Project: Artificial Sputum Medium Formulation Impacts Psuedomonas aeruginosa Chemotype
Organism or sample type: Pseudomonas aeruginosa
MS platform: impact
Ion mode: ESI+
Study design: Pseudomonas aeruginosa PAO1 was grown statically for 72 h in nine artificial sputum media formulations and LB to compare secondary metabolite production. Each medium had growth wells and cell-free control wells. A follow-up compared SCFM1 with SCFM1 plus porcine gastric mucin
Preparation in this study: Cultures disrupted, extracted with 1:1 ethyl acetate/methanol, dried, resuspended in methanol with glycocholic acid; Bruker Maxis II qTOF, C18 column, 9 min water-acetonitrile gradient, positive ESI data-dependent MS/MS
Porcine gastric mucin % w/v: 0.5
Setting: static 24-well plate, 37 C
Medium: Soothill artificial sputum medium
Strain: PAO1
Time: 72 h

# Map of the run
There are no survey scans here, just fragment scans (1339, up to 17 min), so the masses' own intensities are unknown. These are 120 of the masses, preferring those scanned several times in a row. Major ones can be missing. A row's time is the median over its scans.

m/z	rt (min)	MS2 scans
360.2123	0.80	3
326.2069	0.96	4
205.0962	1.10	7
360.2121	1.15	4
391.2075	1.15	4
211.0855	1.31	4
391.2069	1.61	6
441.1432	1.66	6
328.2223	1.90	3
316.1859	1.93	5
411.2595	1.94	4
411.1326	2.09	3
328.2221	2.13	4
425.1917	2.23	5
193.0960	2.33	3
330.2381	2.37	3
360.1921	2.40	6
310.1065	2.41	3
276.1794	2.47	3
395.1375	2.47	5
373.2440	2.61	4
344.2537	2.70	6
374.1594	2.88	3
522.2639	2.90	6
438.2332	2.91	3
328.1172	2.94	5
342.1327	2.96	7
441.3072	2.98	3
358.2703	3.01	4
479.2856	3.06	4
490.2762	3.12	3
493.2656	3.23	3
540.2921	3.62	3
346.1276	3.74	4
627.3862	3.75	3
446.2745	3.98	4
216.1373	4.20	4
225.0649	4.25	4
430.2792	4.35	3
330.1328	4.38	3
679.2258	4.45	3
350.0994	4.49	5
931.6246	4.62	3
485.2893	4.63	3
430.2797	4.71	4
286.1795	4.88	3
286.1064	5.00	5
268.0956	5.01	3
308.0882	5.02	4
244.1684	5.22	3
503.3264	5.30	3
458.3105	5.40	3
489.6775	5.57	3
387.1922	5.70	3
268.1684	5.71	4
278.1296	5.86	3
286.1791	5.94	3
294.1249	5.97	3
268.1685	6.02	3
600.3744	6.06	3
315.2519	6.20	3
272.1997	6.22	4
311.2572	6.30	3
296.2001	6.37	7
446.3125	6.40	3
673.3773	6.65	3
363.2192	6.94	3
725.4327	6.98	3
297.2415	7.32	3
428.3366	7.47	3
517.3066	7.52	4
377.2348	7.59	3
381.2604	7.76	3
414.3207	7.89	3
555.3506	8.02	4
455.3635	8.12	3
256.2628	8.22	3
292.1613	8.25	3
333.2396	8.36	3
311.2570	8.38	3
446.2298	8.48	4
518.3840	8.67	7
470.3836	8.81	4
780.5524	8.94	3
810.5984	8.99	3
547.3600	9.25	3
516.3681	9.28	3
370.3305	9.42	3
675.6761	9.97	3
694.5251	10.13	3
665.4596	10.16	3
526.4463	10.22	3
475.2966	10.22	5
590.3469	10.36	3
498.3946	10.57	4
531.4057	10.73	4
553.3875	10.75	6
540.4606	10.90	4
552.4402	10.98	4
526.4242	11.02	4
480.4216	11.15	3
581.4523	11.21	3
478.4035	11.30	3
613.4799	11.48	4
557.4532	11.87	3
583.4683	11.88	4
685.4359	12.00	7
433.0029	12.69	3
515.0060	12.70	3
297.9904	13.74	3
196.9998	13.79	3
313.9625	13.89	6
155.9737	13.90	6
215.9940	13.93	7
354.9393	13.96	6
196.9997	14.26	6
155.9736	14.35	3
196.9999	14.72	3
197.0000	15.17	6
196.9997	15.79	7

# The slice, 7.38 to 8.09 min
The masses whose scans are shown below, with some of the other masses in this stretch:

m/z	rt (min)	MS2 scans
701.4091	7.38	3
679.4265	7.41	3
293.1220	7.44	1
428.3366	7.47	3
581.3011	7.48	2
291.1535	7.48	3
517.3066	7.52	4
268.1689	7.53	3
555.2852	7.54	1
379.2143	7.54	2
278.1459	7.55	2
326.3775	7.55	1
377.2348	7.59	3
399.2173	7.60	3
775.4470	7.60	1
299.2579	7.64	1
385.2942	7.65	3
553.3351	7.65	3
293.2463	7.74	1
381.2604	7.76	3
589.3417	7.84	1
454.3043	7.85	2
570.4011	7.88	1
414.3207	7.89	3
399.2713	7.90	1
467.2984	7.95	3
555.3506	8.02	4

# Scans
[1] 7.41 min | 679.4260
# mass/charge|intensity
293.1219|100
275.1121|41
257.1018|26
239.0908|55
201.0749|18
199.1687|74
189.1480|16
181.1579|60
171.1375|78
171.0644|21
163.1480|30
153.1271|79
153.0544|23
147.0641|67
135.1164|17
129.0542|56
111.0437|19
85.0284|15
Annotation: Assigned ions: 293.1219 C12H21O8+, 199.1687 C12H23O2+, 181.1579 C12H21O+, 171.1375 C10H19O2+, 153.1271 C10H17O+, 147.0641 C6H11O4+. Tentatively CCCCCCCCCC(CC(=O)OC(CCCCCCC)CC(=O)O)OC1OC(C)C(O)C(O)C1OC1OC(C)C(O)C(O)C1O or a related isomer (C34H62O13, [M+H]+). Class: Fatty Acyls.
Possible structures for C34H62O13 [M+H]+ (probability): 18% CCCCCCCCCC(CC(=O)OC(CCCCCCC)CC(=O)O)OC1OC(C)C(O)C(O)C1OC1OC(C)C(O)C(O)C1O; 14% CCCCCCCCCC(CC(=O)O)OC(=O)CC(CCCCCCC)OC1OC(C)C(O)C(O)C1OC1OC(C)C(O)C(O)C1O; 68% not listed

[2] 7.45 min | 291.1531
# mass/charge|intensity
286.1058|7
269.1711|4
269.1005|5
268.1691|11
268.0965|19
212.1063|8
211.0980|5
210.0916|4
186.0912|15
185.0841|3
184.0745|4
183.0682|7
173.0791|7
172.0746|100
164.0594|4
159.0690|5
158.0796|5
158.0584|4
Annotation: Reads as calcium adduct ion (CaC12H29NO2S+).

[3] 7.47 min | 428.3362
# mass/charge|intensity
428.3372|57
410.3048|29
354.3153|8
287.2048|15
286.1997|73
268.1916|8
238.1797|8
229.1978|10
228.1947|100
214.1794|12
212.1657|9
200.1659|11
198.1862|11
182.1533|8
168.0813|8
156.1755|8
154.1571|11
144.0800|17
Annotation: Tentative composition C24H46NO5+. This spectrum alone may not be enough to confirm it.

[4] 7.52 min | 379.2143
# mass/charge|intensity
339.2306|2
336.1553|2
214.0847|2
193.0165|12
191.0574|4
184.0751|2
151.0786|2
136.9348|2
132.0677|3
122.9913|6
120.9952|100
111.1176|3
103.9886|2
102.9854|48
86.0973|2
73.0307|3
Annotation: Fragment formulas: 193.0165 C6H9O5S+, 120.9952 C3H5O3S+, 102.9854 C3H3O2S+. C18H35O6S+; most likely C18H34O6S as [M+H]+. No structure assigned. Class: Carboxylic acids and derivatives.
Possible structures for C18H34O6S [M+H]+ (probability): 22% CCCCCCCCCCCCOC(=O)CCS(=O)(=O)CCC(=O)O (in silico); 78% not listed

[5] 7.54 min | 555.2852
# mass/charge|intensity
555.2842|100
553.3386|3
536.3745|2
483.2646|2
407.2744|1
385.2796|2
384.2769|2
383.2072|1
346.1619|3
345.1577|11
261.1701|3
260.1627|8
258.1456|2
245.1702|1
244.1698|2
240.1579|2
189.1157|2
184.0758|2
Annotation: No confident formula. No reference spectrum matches.

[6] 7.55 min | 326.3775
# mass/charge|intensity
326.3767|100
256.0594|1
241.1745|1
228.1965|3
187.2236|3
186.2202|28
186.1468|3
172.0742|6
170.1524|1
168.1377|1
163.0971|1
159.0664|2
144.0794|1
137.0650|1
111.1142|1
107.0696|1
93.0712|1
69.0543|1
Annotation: Tentatively Didecyl-dimethylammonium, CCCCCCCCCC[N+](C)(C)CCCCCCCCCC or a related isomer (C22H48N, [M]+). Class: Organonitrogen compounds.

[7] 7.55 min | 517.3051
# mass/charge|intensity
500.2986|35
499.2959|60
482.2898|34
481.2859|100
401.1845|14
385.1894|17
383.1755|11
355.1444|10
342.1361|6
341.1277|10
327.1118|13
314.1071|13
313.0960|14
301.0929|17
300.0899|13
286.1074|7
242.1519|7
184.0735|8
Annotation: Mass differences fit H2O to 499.2959, 2 H2O to 481.2859. No confident formula. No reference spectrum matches.

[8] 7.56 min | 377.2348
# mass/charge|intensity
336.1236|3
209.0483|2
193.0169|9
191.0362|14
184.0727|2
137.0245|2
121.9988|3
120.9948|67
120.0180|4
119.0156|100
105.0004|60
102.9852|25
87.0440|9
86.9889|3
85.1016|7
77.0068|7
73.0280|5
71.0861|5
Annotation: C19H37O5S+; most likely C19H36O5S as [M+H]+. No structure assigned. Class: Carboxylic acids and derivatives. This scan alone may not settle the call.

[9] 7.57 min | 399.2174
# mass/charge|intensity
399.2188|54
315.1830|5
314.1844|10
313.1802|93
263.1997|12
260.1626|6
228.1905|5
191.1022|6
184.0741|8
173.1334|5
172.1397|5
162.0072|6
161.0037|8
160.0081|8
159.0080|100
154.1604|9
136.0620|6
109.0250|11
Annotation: Elutes with scan 8, and together they fit one molecule, C19H36O5S, as [M+H]+ there and [M+Na]+ here. The ion is then C19H36NaO5S+.

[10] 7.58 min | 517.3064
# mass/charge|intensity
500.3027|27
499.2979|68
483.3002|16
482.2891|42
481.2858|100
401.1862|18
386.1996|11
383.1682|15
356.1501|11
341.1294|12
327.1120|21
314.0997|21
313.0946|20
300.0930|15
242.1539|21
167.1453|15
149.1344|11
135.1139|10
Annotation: Mass differences fit H2O to 499.2979, 2 H2O to 481.2858. No confident formula. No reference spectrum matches.

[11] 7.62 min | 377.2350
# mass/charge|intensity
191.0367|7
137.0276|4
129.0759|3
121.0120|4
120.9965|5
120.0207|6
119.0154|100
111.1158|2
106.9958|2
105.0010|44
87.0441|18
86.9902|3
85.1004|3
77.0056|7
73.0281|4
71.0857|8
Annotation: Peaks explained: 191.0367 C7H11O4S+, 119.0154 C4H7O2S+, 105.0010 C3H5O2S+, 87.0441 C4H7O2+, 77.0056 C2H5OS+, 71.0857 C5H11+. C19H37O5S+; most likely C19H36O5S as [M+H]+. No structure assigned.

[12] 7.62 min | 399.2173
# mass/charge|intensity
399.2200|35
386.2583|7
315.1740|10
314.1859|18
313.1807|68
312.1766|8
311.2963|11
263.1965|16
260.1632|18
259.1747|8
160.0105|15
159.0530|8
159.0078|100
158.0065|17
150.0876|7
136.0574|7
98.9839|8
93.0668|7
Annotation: Elutes with scan 8, and together they fit one molecule, C19H36O5S, as [M+H]+ there and [M+Na]+ here. From this scan alone: Tentative composition C24H31O5+. This scan alone may not settle the call.

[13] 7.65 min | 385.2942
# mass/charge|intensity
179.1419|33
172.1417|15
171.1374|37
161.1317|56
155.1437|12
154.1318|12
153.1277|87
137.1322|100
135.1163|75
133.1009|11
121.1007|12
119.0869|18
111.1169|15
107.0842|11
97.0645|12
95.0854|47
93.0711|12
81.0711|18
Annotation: Assigned product ions: 153.1277 C10H17O+, 137.1322 C10H17+, 135.1163 C10H15+. Tentative composition C22H41O5+.

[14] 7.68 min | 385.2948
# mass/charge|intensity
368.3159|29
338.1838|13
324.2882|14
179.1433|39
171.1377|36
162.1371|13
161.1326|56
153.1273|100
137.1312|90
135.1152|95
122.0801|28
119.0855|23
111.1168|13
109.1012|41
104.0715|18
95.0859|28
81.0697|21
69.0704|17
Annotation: Peaks explained: 179.1433 C12H19O+, 161.1326 C12H17+, 153.1273 C10H17O+, 137.1312 C10H17+, 135.1152 C10H15+, 109.1012 C8H13+. Tentative composition C22H41O5+.

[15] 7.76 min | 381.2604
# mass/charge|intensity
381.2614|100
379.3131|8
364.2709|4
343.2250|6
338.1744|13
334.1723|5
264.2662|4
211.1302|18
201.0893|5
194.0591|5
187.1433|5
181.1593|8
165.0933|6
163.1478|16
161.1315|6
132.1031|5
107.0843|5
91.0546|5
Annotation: Tentative composition C20H38NaO5+. This scan alone may not settle the call.

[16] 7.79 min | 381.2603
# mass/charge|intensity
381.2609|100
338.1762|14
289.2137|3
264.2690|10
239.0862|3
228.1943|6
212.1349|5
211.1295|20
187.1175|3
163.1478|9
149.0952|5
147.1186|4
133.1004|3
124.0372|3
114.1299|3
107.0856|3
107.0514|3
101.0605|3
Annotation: Tentative composition C20H38NaO5+. This scan alone may not settle the call.

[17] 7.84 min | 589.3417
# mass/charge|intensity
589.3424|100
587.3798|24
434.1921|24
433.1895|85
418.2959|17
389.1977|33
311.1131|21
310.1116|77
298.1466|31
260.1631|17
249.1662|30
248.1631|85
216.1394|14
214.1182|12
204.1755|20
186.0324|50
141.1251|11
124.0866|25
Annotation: Fragment formulas: 433.1895 C21H29N4O4S+, 389.1977 C20H29N4O2S+, 248.1631 C15H22NO2+. C31H49N4O5S+; most likely C31H48N4O5S as [M+H]+. No structure assigned.

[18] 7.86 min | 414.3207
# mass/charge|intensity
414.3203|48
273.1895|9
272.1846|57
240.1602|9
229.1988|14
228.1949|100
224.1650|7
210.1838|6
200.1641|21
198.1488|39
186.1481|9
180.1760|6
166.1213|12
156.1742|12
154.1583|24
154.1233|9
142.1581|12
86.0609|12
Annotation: Ranked ion formulas (unconfirmed): C23H44NO5+, score 0.77. If right, neutral C23H43NO5, [M+H]+. Under C23H44NO5+: assigned ions: 272.1846 C14H26NO4+, 228.1949 C13H26NO2+, 198.1488 C11H20NO2+, 154.1583 C10H20N+. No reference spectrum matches.

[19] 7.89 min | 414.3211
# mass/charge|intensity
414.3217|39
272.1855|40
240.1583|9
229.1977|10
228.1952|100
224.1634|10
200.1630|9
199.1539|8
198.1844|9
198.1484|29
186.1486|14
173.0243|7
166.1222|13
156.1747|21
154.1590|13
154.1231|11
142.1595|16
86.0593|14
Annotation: Ranked ion formulas (unconfirmed): C23H44NO5+, score 0.71. If right, neutral C23H43NO5, [M+H]+. Under C23H44NO5+: assigned ions: 272.1855 C14H26NO4+, 228.1952 C13H26NO2+. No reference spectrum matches.

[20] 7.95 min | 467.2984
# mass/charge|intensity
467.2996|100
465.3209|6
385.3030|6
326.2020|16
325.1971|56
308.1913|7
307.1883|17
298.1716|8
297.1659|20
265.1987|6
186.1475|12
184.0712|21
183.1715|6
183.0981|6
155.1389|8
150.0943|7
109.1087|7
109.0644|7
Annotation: No confident formula. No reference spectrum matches.

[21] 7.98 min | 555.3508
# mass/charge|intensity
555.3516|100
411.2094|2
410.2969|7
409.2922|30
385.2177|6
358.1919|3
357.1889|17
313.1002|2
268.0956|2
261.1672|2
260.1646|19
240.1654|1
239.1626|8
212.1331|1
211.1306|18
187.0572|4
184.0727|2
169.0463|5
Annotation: Mass differences fit C6H10O4 to 409.2922. Peaks explained: 187.0572 C6H12NaO5+, 169.0463 C6H10NaO4+. Tentatively CCCCCCCCCC(CC(=O)O)OC(=O)CC(CCCCCCC)OC1OC(C)C(O)C(O)C1O or a related isomer (C28H52O9, [M+Na]+).
Possible structures for C28H52O9 [M+Na]+ (probability): 10% CCCCCCCCCC(CC(=O)O)OC(=O)CC(CCCCCCC)OC1OC(C)C(O)C(O)C1O; 6% CCCCCCCCCC(CC(=O)OC(CCCCCCC)CC(=O)O)OC1OC(C)C(O)C(O)C1O; 84% not listed

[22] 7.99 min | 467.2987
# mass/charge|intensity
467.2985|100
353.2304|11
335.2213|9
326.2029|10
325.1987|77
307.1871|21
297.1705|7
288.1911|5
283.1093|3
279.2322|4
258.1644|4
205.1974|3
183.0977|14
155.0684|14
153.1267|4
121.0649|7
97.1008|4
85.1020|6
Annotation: Low-mass fragments fit 97.1008 C7H13+, 85.1020 C6H13+. No confident formula. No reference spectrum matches.

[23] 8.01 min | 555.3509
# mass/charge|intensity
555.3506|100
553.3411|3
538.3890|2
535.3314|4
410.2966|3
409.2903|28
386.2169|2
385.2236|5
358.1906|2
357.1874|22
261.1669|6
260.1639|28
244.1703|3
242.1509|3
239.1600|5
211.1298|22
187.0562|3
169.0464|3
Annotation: Mass differences fit C6H10O4 to 409.2903. Assigned ions: 385.2236 C20H33O7+, 239.1600 C12H24NaO3+, 211.1298 C10H20NaO3+, 169.0464 C6H10NaO4+. Tentatively CCCCCCCCCC(CC(=O)O)OC(=O)CC(CCCCCCC)OC1OC(C)C(O)C(O)C1O or a related isomer (C28H52O9, [M+Na]+). Class: Fatty Acyls.
Possible structures for C28H52O9 [M+Na]+ (probability): 10% CCCCCCCCCC(CC(=O)O)OC(=O)CC(CCCCCCC)OC1OC(C)C(O)C(O)C1O; 6% CCCCCCCCCC(CC(=O)OC(CCCCCCC)CC(=O)O)OC1OC(C)C(O)C(O)C1O; 84% not listed

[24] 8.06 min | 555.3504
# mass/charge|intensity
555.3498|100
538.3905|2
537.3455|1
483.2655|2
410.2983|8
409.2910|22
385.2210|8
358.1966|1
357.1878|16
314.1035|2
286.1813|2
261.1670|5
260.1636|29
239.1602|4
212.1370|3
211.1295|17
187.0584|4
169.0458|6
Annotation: Mass differences fit C6H10O4 to 409.2910. Fragment formulas: 239.1602 C12H24NaO3+, 211.1295 C10H20NaO3+, 169.0458 C6H10NaO4+. Ion formula C28H52NaO9+; adduct and structure open.

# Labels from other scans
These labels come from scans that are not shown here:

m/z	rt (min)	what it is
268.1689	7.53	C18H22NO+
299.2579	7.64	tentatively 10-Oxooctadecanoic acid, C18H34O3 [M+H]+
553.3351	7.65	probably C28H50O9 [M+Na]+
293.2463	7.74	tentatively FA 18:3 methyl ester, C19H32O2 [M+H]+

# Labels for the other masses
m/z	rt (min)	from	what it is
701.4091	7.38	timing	probably [M+Na]+ of the molecule that gives 679.4265 (C34H62O13)
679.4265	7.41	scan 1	tentatively CCCCCCCCCC(CC(=O)OC(CCCCCCC)CC(=O)O)OC1OC(C)C(O)C(O)C1OC1OC(C)C(O)C(O)C1O or an isomer, C34H62O13 [M+H]+
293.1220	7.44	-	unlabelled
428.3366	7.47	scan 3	tentatively C24H46NO5+
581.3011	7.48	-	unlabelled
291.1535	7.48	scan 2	probably a calcium adduct ion
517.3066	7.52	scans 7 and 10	unlabelled
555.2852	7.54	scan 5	unlabelled
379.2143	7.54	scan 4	probably C18H34O6S [M+H]+
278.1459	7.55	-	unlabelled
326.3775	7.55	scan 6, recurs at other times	tentatively Didecyl-dimethylammonium or an isomer, C22H48N [M]+, usually a lab contaminant (perhaps background, or a peak's tail)
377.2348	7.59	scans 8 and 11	probably C19H36O5S [M+H]+
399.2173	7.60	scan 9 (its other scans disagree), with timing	probably [M+Na]+ of the molecule that gives 377.2348 (C19H36O5S)
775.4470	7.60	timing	probably [2M+Na]+ of the molecule that gives 377.2348 (C19H36O5S)
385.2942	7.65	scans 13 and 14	tentatively C22H41O5+
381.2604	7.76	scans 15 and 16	tentatively C20H38NaO5+
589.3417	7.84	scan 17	probably C31H48N4O5S [M+H]+
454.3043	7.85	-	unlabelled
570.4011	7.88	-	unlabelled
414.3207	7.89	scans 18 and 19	unlabelled
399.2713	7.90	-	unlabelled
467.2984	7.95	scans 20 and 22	unlabelled
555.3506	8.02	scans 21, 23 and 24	tentatively CCCCCCCCCC(CC(=O)O)OC(=O)CC(CCCCCCC)OC1OC(C)C(O)C(O)C1O or an isomer, C28H52O9 [M+Na]+

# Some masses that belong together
- At 7.41 min, 2 masses probably come from one molecule, tentatively CCCCCCCCCC(CC(=O)OC(CCCCCCC)CC(=O)O)OC1OC(C)C(O)C(O)C1OC1OC(C)C(O)C(O)C1O or an isomer (C34H62O13): 679.4265 [M+H]+ and 701.4091 [M+Na]+.
- At 7.59 min, 3 masses probably come from one molecule, C19H36O5S: 377.2348 [M+H]+, 399.2173 [M+Na]+ and 775.4470 [2M+Na]+.